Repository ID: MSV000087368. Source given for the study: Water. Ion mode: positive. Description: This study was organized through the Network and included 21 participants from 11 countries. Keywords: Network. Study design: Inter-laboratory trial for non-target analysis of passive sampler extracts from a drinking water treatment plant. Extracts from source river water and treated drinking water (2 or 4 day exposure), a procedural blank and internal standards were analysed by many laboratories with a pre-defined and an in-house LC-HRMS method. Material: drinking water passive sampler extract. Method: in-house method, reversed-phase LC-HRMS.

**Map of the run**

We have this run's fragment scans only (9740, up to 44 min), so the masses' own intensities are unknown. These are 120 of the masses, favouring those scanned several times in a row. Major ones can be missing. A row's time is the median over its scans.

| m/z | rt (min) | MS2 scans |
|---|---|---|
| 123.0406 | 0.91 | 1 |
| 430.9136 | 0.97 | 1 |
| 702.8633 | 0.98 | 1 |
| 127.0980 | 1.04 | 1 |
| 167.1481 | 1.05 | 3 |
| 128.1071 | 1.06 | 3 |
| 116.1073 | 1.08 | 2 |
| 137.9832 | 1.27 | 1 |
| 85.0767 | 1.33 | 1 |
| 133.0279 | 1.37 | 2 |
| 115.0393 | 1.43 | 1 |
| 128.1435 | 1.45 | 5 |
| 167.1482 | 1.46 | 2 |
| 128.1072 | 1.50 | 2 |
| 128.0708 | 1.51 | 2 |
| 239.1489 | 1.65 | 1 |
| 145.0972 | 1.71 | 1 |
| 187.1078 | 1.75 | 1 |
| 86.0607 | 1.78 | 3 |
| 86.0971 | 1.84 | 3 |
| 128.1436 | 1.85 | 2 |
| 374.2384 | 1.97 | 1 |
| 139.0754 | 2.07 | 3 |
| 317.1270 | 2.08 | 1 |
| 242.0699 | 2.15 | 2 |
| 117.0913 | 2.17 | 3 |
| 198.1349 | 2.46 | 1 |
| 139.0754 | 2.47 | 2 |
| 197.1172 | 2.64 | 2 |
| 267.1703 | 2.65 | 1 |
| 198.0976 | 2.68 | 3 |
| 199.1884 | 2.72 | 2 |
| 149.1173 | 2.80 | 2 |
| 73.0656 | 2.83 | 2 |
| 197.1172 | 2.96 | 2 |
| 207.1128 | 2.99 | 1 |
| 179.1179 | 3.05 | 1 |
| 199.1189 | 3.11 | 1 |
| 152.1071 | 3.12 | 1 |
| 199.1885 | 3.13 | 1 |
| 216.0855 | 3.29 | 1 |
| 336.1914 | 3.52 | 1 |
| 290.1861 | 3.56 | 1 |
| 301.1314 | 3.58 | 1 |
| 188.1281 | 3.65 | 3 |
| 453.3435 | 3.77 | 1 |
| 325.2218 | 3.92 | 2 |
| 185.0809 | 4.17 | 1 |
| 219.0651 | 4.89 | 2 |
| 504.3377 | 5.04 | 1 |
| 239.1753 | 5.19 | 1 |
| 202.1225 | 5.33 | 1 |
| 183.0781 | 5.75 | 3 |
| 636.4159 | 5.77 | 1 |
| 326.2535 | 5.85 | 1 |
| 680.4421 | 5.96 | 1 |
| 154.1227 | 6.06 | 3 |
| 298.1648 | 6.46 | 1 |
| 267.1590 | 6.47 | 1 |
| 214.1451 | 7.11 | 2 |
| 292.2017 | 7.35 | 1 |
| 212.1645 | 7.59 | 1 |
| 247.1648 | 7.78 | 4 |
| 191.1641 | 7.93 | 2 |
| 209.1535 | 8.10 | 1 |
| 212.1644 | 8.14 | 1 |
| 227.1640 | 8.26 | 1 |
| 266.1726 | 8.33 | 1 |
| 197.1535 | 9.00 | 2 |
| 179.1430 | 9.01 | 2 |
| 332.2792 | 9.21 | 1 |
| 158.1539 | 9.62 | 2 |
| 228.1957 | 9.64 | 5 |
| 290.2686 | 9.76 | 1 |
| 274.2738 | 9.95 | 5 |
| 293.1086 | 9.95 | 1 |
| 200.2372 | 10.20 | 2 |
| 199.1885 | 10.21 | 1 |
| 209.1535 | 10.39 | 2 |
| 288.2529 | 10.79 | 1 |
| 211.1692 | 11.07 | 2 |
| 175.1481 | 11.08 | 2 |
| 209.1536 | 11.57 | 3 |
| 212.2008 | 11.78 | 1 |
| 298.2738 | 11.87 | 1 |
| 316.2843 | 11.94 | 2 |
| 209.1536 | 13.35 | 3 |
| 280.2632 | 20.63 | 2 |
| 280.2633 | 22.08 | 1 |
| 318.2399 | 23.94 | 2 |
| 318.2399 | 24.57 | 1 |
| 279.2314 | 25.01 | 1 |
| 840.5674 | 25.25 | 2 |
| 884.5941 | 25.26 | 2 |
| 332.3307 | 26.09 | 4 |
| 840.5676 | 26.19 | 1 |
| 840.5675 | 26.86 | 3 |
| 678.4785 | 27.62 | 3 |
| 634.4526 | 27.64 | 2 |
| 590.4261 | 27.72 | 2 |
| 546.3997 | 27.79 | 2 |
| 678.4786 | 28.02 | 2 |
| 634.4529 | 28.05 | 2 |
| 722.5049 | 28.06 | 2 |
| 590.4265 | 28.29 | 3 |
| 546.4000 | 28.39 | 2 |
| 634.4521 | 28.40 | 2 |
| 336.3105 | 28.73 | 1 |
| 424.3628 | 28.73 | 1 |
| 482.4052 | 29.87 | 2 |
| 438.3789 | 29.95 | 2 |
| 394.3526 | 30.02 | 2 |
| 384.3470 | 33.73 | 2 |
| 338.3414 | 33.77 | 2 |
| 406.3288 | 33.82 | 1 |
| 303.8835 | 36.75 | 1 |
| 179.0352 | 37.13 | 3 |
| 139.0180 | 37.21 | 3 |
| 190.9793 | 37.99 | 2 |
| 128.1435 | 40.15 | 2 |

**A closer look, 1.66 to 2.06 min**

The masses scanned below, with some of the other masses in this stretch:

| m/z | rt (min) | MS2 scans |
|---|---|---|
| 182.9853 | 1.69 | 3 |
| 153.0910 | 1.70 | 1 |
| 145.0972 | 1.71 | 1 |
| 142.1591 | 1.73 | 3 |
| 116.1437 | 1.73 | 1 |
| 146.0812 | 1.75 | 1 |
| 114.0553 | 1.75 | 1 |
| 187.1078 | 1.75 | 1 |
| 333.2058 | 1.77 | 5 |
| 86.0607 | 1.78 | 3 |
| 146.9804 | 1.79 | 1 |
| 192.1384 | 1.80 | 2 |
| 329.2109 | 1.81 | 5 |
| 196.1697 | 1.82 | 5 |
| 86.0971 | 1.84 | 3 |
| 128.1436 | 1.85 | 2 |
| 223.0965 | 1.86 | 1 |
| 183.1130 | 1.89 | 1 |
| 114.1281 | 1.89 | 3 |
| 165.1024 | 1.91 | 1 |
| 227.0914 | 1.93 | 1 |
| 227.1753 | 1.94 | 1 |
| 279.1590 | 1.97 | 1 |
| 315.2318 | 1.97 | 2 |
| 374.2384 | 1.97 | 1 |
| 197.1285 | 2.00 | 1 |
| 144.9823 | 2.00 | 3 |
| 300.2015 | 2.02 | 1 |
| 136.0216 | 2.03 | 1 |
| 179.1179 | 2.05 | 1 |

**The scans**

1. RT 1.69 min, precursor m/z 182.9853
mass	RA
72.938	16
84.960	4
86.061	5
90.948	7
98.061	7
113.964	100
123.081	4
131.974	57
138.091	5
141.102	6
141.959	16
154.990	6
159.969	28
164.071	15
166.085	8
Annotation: Reads as inorganic or metal-containing ion. Confidence 0.80.

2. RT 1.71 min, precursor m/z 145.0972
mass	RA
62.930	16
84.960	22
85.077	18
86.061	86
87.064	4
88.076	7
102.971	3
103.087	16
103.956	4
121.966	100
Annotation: Ion formula C6H13N2O2+; adduct and structure open. Possibly formed in the source. Much of the strong signal is not assigned to this ion.

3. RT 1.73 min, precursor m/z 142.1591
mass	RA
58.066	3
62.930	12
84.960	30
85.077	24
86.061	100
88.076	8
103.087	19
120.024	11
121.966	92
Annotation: Ion formula C9H20N+; adduct and structure open. A better scan would help confirm this. Much of the strong signal is not assigned to this ion.

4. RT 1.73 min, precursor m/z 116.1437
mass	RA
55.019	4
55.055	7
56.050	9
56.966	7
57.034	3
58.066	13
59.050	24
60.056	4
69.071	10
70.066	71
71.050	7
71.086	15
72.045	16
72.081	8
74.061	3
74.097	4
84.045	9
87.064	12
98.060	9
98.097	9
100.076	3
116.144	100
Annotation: Best ion formula, uncertain: C7H18N+. This spectrum alone may not be enough to confirm it.

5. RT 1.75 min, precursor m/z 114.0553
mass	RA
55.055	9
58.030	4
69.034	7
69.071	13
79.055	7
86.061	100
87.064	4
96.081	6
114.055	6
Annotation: Mass differences fit CO to 86.061.

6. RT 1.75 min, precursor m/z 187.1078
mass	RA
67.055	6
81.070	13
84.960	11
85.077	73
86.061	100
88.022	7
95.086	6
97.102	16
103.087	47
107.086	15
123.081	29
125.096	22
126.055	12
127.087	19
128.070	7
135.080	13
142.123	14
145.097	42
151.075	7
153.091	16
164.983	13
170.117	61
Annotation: C8H15N2O3+; most likely C8H14N2O3 as [M+H]+. No structure assigned. Confidence 0.92.
Structure candidates for C8H14N2O3 [M+H]+, most likely first:
  0.29 N-[2-(diacetylamino)ethyl]acetamide, CC(=O)NCCN(C(C)=O)C(C)=O
  0.71 none of these
Peak assignments:
  145.097 C6H13N2O2+
  128.070 C6H10NO2+
  127.087 C6H11N2O+
  126.055 C6H8NO2+
  103.087 C4H11N2O+
  97.102 C7H13+
  95.086 C7H11+
  86.061 C4H8NO+
  85.077 C4H9N2+
  81.070 C6H9+
  67.055 C5H7+

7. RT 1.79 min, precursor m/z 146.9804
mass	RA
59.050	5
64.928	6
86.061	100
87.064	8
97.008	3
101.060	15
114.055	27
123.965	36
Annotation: Reads as inorganic or metal-containing ion. A better scan would help confirm this. Confidence 0.72.

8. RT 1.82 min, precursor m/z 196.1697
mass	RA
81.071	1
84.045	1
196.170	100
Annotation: Ion formula C12H22NO+; adduct and structure open. Confidence 0.99.
Structure candidates for C12H21NO [M+H]+, most likely first:
  0.07 N-prop-2-ynylnonanamide, C#CCNC(=O)CCCCCCCC
  0.03 CCCCCC=CCC1CCC(=O)N1 (in silico)
  0.90 none of these
Peak assignments:
  196.170 C12H22NO+ precursor
  84.045 C4H6NO+
  81.071 C6H9+

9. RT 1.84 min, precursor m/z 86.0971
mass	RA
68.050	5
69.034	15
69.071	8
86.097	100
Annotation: Best ion formula, uncertain: C5H12N+.

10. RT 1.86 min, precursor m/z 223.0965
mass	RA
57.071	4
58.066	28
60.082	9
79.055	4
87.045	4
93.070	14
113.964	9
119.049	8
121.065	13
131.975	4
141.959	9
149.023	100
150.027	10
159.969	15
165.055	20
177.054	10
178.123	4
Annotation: C12H15O4+; most likely C12H14O4 as [M+H]+. No structure assigned. Confidence 0.99. Class: Benzene and substituted derivatives.
Structure candidates for C12H14O4 [M+H]+, most likely first:
  0.28 Diethyl phthalate, CCOC(=O)c1ccccc1C(=O)OCC
  0.72 none of these
Peak assignments:
  177.054 C10H9O3+
  165.055 C9H9O3+
  149.023 C8H5O3+
  121.065 C8H9O+
  119.049 C8H7O+
  93.070 C7H9+

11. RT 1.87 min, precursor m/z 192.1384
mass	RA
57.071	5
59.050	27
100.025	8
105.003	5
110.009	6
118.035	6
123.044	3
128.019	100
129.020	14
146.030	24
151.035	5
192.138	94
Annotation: Best ion formula, uncertain: C12H18NO+. This spectrum alone may not be enough to confirm it. Much of the strong signal is not assigned to this ion.

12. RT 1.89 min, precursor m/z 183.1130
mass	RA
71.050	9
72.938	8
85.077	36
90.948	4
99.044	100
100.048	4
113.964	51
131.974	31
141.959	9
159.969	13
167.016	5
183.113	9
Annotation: Best ion formula, uncertain: C9H15N2O2+. Confidence 0.53.
Peak assignments:
  183.113 C9H15N2O2+ precursor
  99.044 C5H7O2+
  85.077 C4H9N2+
  71.050 C4H7O+

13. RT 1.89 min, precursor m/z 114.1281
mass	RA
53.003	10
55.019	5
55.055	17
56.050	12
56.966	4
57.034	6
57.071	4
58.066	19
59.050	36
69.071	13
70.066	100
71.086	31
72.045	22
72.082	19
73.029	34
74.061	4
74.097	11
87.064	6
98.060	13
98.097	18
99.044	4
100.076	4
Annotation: Mass differences fit C3H6 to 72.082, C2H7N to 69.071, C4H8 to 58.066, C3H9N to 55.055. Low-mass fragments fit 98.097 C6H12N+.

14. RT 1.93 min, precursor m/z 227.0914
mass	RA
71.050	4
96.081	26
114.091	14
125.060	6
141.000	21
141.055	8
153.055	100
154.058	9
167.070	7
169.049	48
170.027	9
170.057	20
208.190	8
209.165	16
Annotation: C11H15O5+; most likely C11H14O5 as [M+H]+. No structure assigned. Confidence 0.93.
Structure candidates for C11H14O5 [M+H]+, most likely first:
  0.48 2,6-dimethoxy-1-acetonylquinol, COC1=CC(=O)C=C(OC)C1(O)CC(C)=O
  0.52 none of these
Peak assignments:
  170.057 C8H10O4+•
  169.049 C8H9O4+
  167.070 C9H11O3+
  153.055 C8H9O3+
  141.055 C7H9O3+
  125.060 C7H9O2+

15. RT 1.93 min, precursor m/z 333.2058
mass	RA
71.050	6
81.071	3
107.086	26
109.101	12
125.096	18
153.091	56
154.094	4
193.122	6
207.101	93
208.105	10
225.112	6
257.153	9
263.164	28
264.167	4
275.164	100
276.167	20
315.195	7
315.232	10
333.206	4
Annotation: Tentatively Cannabichromanon, CCCCCc1cc(O)c2c(c1)OC(C)(C)C(CCC(C)=O)C2=O or a related isomer (C20H28O4, [M+H]+). Confidence 0.52. Class: Benzopyrans.
Structure candidates for C20H28O4 [M+H]+, most likely first:
  0.47 Cannabichromanon, CCCCCc1cc(O)c2c(c1)OC(C)(C)C(CCC(C)=O)C2=O
  0.53 none of these
Peak assignments:
  333.206 C20H29O4+ precursor
  315.195 C20H27O3+
  275.164 C17H23O3+
  263.164 C16H23O3+
  225.112 C12H17O4+
  207.101 C12H15O3+
  193.122 C12H17O2+
  153.091 C9H13O2+
  125.096 C8H13O+
  109.101 C8H13+
  107.086 C8H11+
  71.050 C4H7O+

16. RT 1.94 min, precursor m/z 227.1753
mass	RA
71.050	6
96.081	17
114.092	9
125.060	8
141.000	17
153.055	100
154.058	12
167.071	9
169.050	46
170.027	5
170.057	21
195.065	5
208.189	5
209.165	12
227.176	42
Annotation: Best ion formula, uncertain: C12H23N2O2+. This ion alone may not settle the call. Much of the strong signal is not assigned to this ion.

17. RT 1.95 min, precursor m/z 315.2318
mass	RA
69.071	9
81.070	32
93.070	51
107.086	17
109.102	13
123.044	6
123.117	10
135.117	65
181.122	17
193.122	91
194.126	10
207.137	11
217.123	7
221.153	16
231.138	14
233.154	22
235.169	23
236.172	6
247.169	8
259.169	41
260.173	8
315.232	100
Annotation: C21H31O2+; most likely C21H30O2 as [M+H]+. No structure assigned. Confidence 0.95.
Structure candidates for C21H30O2 [M+H]+, most likely first:
  0.21 delta9-Tetrahydrocannabinol, CCCCCc1cc(O)c2c(c1)OC(C)(C)C1CCC(C)=CC21
  0.19 Cannabidiol, C=C(C)C1CCC(C)=CC1c1c(O)cc(CCCCC)cc1O
  0.04 Isotetrahydrocannabinol, C=C(C)C1CCC2(C)CC1c1c(O)cc(CCCCC)cc1O2
  0.04 C=C(C)C1CCC=C(C)C1c1c(O)cc(CCCCC)cc1O
  0.04 CC=CC1CCC(C)=CC1c1c(O)cc(CCCCC)cc1O
  0.48 none of these
Peak assignments:
  315.232 C21H31O2+ precursor
  259.169 C17H23O2+
  247.169 C16H23O2+
  235.169 C15H23O2+
  233.154 C15H21O2+
  231.138 C15H19O2+
  221.153 C14H21O2+
  217.123 C14H17O2+
  207.137 C13H19O2+
  193.122 C12H17O2+
  181.122 C11H17O2+
  135.117 C10H15+
  123.117 C9H15+
  123.044 C7H7O2+
  109.102 C8H13+
  107.086 C8H11+
  93.070 C7H9+
  81.070 C6H9+
  69.071 C5H9+

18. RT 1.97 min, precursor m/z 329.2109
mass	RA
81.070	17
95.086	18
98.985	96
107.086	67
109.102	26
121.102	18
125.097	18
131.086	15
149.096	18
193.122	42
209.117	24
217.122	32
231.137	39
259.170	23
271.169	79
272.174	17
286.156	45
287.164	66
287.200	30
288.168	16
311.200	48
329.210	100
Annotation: C21H29O3+; most likely C21H28O3 as [M+H]+. No structure assigned. Confidence 0.83. Class: Benzopyrans.
Structure candidates for C21H28O3 [M+H]+, most likely first:
  0.08 CCCCCc1cc(O)c2c(c1)OC(C)(C)C1=C2C(=O)C(C)CC1
  0.08 CCCCCc1cc(O)c2c(c1)OC(C)(C)C1=C2CC(C)CC1=O
  0.84 none of these
Peak assignments:
  329.210 C21H29O3+ precursor
  311.200 C21H27O2+
  287.200 C19H27O2+
  287.164 C18H23O3+
  286.156 C18H22O3+•
  271.169 C18H23O2+
  259.170 C17H23O2+
  231.137 C15H19O2+
  217.122 C14H17O2+
  209.117 C12H17O3+
  193.122 C12H17O2+
  149.096 C10H13O+
  131.086 C10H11+
  125.097 C8H13O+
  121.102 C9H13+
  109.102 C8H13+
  107.086 C8H11+
  95.086 C7H11+
  81.070 C6H9+

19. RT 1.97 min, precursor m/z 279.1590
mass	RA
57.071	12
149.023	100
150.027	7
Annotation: C16H23O4+; most likely C16H22O4 as [M+H]+. No structure assigned. Confidence 1.00. Class: Benzene and substituted derivatives.
Peak assignments:
  149.023 C8H5O3+
  57.071 C4H9+

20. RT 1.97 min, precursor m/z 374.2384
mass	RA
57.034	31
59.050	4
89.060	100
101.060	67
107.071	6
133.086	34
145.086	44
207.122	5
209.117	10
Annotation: Tentatively 1,3-bis[2-[2-(2-hydroxyethoxy)ethoxy]ethoxy]propan-2-ol, OCCOCCOCCOCC(O)COCCOCCOCCO or a related isomer (C15H32O9, [M+NH4]+). Confidence 0.50. Class: Glycerolipids.
Structure candidates for C15H32O9 [M+NH4]+, most likely first:
  0.32 1,3-bis[2-[2-(2-hydroxyethoxy)ethoxy]ethoxy]propan-2-ol, OCCOCCOCCOCC(O)COCCOCCOCCO
  0.07 OCCOCCOCC(COCCOCCO)OCCOCCO
  0.04 OCCOCCOCCOCCOCCOCCOCC(O)CO
  0.57 none of these
Peak assignments:
  145.086 C7H13O3+
  133.086 C6H13O3+
  107.071 C4H11O3+
  101.060 C5H9O2+
  89.060 C4H9O2+
  57.034 C3H5O+

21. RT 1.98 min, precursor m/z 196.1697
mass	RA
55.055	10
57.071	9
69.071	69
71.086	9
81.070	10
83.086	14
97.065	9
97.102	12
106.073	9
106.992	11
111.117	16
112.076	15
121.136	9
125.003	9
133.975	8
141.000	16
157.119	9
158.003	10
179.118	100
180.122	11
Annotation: Best ion formula, uncertain: C12H22NO+. Confidence 0.58.
Peak assignments:
  112.076 C6H10NO+
  111.117 C8H15+
  97.102 C7H13+
  97.065 C6H9O+
  83.086 C6H11+
  81.070 C6H9+
  71.086 C5H11+
  69.071 C5H9+
  57.071 C4H9+
  55.055 C4H7+

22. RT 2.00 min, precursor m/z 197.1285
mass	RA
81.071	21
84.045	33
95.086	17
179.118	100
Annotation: Ion formula C10H17N2O2+; adduct and structure open. Confidence 1.00.
Structure candidates for C10H18N2O3 [M+H-H2O]+, most likely first:
  0.26 Dethiobiotin, CC1NC(=O)NC1CCCCCC(=O)O
  0.74 none of these
Peak assignments:
  179.118 C10H15N2O+
  95.086 C7H11+
  84.045 C4H6NO+
  81.071 C6H9+

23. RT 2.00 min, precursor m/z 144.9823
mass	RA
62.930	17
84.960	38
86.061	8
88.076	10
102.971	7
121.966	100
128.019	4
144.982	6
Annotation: Reads as iron adduct ion (FeC3H7NO2+). Confidence 0.97.

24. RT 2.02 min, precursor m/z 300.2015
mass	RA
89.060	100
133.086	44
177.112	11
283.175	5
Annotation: [M+NH4]+ of C12H26O7, probably Hexaethylene glycol, OCCOCCOCCOCCOCCOCCO. Confidence 0.88. Class: Organooxygen compounds.
Structure candidates for C12H26O7 [M+NH4]+, most likely first:
  0.88 Hexaethylene glycol, OCCOCCOCCOCCOCCOCCO
  0.12 none of these
Peak assignments:
  283.175 C12H27O7+
  133.086 C6H13O3+
  89.060 C4H9O2+

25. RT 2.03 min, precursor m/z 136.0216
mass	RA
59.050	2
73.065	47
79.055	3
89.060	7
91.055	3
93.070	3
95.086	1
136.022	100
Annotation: No confident match or formula.

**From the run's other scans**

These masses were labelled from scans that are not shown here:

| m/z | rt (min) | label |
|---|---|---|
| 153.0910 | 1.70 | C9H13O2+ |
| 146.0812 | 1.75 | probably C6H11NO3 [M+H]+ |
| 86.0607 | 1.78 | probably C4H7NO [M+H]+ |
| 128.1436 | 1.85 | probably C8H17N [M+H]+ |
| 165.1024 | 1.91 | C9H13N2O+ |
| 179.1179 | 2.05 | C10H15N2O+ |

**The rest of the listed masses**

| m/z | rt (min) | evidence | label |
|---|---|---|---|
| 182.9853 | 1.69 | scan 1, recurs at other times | probably an inorganic or metal-containing ion (perhaps background, or a peak's tail) |
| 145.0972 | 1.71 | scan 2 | probably C6H13N2O2+ (the spectrum may be mixed) |
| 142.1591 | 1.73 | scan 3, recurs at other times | probably C9H20N+ (the spectrum may be mixed) (perhaps background, or a peak's tail) |
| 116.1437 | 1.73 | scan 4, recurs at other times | tentatively C7H18N+ (perhaps background, or a peak's tail) |
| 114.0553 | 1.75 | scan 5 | not assigned |
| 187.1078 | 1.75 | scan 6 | probably C8H14N2O3 [M+H]+ |
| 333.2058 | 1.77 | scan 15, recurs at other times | tentatively Cannabichromanon or an isomer, C20H28O4 [M+H]+ (perhaps background, or a peak's tail) |
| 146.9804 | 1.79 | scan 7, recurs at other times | probably an inorganic or metal-containing ion (perhaps background, or a peak's tail) |
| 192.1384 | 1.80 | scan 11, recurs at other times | tentatively C12H18NO+ (the spectrum may be mixed) (perhaps background, or a peak's tail) |
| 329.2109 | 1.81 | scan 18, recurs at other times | probably C21H28O3 [M+H]+ (perhaps background, or a peak's tail) |
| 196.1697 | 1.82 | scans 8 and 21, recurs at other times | C12H22NO+ (perhaps background, or a peak's tail) |
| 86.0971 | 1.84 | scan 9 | tentatively C5H12N+ |
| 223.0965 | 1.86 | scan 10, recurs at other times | probably C12H14O4 [M+H]+ (perhaps background, or a peak's tail) |
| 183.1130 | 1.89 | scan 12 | tentatively C9H15N2O2+ |
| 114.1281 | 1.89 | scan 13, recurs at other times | not assigned (perhaps background, or a peak's tail) |
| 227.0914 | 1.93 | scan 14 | probably C11H14O5 [M+H]+ |
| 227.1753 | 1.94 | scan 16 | tentatively C12H23N2O2+ (the spectrum may be mixed) |
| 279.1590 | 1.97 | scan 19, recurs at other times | probably C16H22O4 [M+H]+ (perhaps background, or a peak's tail) |
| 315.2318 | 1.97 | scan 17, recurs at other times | probably C21H30O2 [M+H]+ (perhaps background, or a peak's tail) |
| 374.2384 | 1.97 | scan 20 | tentatively 1,3-bis[2-[2-(2-hydroxyethoxy)ethoxy]ethoxy]propan-2-ol or an isomer, C15H32O9 [M+NH4]+, usually a lab contaminant |
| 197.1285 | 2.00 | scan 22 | C10H17N2O2+ |
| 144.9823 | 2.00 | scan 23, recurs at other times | probably an iron adduct ion (perhaps background, or a peak's tail) |
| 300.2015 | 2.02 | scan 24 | likely Hexaethylene glycol, C12H26O7 [M+NH4]+, usually a lab contaminant |
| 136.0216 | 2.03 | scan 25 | not assigned |